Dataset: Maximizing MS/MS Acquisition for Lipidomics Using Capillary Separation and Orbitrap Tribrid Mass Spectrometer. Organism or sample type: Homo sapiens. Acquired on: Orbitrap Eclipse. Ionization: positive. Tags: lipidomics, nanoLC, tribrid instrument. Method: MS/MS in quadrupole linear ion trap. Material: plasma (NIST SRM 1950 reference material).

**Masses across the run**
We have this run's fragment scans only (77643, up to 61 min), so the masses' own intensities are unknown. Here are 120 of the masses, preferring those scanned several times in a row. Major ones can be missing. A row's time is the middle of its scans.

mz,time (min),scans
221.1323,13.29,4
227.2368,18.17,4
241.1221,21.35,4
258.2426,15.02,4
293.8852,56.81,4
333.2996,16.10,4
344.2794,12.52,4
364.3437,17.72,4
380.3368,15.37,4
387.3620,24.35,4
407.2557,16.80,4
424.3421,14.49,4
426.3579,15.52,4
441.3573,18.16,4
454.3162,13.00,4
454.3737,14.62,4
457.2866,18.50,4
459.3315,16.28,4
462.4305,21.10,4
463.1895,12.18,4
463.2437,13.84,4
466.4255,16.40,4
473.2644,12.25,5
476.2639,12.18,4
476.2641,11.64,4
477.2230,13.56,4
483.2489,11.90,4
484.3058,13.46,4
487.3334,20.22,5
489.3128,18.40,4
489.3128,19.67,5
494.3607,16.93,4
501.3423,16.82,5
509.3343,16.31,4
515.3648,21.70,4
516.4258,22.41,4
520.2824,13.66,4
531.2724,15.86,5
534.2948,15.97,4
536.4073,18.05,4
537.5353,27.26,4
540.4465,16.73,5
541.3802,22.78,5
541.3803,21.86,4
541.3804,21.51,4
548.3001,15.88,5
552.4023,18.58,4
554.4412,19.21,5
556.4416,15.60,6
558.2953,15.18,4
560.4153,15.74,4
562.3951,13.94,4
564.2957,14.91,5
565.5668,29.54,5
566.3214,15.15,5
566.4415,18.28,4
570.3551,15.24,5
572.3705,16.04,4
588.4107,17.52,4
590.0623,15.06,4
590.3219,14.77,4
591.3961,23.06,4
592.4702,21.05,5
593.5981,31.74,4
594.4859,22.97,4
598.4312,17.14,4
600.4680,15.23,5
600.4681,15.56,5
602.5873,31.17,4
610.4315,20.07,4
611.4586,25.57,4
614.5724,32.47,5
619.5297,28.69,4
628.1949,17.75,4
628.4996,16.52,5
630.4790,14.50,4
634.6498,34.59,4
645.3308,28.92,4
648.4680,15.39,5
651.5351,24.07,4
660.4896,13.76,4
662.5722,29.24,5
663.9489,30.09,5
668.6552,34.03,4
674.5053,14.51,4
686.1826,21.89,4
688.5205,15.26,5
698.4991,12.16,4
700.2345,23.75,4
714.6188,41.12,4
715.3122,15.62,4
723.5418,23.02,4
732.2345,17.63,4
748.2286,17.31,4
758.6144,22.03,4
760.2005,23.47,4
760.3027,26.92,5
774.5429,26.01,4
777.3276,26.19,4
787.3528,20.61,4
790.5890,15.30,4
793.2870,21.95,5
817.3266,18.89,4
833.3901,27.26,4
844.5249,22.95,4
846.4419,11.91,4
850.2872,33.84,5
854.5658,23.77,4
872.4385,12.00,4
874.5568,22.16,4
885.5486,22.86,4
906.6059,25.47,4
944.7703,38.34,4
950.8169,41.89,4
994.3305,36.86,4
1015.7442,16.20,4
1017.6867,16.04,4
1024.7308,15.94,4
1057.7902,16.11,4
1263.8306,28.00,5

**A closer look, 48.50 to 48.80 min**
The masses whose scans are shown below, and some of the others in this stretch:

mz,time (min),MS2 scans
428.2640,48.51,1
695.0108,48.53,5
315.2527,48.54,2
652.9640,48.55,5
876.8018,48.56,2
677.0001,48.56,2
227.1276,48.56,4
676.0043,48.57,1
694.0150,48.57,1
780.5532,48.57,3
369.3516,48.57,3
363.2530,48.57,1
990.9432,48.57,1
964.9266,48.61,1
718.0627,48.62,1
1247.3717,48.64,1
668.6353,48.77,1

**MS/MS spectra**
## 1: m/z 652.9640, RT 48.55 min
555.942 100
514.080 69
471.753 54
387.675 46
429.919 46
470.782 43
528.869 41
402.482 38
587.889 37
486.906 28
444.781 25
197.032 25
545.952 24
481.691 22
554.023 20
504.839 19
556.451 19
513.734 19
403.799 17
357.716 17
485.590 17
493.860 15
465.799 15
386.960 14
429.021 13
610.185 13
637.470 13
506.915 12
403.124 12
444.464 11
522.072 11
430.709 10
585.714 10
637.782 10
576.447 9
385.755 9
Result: Likely inorganic or metal-containing ion.

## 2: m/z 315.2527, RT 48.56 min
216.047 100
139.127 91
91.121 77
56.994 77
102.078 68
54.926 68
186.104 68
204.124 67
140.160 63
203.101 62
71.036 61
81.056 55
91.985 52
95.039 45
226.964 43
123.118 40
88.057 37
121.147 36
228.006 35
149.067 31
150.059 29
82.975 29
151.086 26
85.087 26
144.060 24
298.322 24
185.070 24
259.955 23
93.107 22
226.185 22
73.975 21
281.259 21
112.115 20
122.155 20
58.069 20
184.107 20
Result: Ion formula probably C18H35O4+. A better scan would help confirm this. Some main peaks are unassigned, so the spectrum may be mixed.

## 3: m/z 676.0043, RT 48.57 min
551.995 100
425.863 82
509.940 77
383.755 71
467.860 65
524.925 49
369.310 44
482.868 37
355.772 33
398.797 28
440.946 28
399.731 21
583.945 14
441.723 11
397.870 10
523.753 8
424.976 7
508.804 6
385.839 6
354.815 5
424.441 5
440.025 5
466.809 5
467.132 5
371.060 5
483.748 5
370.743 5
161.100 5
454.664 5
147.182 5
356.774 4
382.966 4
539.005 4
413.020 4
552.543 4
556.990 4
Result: Likely inorganic or metal-containing ion.

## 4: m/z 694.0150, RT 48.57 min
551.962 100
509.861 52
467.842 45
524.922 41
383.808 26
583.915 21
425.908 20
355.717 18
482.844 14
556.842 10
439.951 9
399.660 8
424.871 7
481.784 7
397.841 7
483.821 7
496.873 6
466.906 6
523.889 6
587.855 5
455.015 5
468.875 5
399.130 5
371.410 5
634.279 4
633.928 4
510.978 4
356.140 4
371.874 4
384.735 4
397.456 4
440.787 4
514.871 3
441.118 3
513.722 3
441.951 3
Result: Likely inorganic or metal-containing ion.

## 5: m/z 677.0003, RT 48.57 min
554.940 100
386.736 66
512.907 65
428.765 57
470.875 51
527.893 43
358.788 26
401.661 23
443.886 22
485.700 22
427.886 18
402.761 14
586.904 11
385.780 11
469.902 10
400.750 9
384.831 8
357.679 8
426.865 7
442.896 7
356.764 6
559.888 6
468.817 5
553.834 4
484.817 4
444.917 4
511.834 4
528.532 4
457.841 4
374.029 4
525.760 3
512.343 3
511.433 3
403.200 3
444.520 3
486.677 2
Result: Likely inorganic or metal-containing ion.

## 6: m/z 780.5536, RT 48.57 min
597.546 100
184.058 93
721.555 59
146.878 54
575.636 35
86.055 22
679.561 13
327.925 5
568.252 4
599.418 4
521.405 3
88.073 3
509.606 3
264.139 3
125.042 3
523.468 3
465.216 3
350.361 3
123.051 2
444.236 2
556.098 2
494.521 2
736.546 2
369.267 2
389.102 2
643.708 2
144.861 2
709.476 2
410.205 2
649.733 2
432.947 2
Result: Probably PC 34:2, C42H80NO8P, as [M+Na]+. This ion alone may not settle the call.

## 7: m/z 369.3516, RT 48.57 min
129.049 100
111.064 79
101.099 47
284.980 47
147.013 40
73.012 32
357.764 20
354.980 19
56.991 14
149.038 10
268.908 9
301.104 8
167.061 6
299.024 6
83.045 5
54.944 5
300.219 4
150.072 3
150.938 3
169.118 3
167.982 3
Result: Ion formula probably C27H45+. Possibly formed in the source. Some main peaks are unassigned, so the spectrum may be mixed.

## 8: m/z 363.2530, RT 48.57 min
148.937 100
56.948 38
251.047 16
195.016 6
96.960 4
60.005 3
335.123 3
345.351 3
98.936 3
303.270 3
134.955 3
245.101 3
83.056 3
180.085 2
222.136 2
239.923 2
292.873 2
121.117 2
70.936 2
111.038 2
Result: Ion formula probably C22H35O4+. Some main peaks are unassigned, so the spectrum may be mixed.

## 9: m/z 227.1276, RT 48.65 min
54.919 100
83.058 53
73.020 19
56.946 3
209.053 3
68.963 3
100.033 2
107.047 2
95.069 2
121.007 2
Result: The ion is C12H19O4+. A better scan would help confirm this. Some main peaks are unassigned, so the spectrum may be mixed.

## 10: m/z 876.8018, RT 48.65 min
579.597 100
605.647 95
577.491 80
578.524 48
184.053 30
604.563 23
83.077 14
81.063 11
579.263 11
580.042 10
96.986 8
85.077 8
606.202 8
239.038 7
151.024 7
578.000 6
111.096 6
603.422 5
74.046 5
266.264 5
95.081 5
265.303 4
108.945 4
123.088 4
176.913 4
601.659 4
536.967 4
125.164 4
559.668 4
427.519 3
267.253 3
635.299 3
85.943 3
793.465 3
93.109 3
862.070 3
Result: Assigned product ions: 604.563 C39H74NO3+, 151.024 C4H7O6+. Ion formula probably C55H106NO6+.

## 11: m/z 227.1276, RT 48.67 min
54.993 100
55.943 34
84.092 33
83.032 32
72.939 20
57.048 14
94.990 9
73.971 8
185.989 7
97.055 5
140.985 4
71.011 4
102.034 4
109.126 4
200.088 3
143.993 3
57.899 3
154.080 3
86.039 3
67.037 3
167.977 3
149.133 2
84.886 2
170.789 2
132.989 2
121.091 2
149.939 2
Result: The ion is C12H19O4+. A better scan would help confirm this. Some main peaks are unassigned, so the spectrum may be mixed.

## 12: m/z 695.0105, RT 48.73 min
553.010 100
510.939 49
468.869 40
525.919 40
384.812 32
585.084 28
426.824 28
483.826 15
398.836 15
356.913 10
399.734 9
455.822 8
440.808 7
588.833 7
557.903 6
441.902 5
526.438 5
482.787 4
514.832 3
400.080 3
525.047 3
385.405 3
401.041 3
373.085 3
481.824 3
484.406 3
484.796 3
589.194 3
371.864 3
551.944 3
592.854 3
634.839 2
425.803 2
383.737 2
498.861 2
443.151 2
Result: Likely inorganic or metal-containing ion.

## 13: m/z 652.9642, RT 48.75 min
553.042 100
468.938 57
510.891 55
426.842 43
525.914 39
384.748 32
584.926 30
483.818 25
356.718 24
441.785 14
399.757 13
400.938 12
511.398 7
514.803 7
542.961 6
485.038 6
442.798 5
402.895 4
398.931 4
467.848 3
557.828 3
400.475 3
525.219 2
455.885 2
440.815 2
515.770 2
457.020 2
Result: Likely inorganic or metal-containing ion.

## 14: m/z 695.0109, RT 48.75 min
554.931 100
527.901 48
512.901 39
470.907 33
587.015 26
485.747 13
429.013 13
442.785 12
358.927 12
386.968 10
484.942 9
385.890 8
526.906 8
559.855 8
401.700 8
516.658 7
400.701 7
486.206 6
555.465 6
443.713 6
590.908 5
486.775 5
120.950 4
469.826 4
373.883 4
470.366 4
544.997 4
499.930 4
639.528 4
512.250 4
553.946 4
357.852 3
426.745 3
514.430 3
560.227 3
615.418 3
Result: Likely inorganic or metal-containing ion.

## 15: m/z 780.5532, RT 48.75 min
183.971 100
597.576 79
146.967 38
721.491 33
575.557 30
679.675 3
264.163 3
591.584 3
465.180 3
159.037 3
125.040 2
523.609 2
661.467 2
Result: Ion formula probably C44H79NO8P+. Some main peaks are unassigned, so the spectrum may be mixed.

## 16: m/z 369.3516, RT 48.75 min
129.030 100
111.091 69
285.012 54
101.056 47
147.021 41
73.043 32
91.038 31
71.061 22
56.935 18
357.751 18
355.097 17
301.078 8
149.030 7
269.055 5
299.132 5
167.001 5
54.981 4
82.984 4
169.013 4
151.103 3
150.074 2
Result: Ion formula probably C27H45+. Possibly formed in the source. Some main peaks are unassigned, so the spectrum may be mixed.

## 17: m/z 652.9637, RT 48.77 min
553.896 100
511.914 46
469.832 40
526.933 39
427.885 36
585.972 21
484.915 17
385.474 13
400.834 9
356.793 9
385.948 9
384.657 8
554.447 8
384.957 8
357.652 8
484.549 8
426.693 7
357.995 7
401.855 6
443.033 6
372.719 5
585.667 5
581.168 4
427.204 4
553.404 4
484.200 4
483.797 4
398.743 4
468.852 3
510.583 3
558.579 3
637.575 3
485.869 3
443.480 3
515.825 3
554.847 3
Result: Likely inorganic or metal-containing ion.

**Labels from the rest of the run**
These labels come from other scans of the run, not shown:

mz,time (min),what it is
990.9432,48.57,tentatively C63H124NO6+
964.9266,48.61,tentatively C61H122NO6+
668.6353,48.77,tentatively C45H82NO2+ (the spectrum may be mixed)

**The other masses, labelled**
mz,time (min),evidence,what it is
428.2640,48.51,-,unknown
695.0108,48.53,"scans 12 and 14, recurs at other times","probably an inorganic or metal-containing ion (perhaps background, or a peak's tail)"
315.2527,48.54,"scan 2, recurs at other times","tentatively C18H35O4+ (the spectrum may be mixed) (perhaps background, or a peak's tail)"
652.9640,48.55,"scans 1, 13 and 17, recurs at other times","probably an inorganic or metal-containing ion (perhaps background, or a peak's tail)"
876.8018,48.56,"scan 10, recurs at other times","tentatively C55H106NO6+ (perhaps background, or a peak's tail)"
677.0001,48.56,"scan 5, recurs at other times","probably an inorganic or metal-containing ion (perhaps background, or a peak's tail)"
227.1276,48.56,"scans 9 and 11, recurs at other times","probably C12H19O4+ (the spectrum may be mixed) (perhaps background, or a peak's tail)"
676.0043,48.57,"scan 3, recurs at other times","probably an inorganic or metal-containing ion (perhaps background, or a peak's tail)"
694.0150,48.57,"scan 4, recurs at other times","probably an inorganic or metal-containing ion (perhaps background, or a peak's tail)"
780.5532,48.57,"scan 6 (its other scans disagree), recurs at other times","likely PC 34:2, C42H80NO8P [M+Na]+ (perhaps background, or a peak's tail)"
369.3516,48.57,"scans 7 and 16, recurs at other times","tentatively C27H45+ (the spectrum may be mixed) (perhaps background, or a peak's tail)"
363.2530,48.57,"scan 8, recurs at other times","tentatively C22H35O4+ (the spectrum may be mixed) (perhaps background, or a peak's tail)"
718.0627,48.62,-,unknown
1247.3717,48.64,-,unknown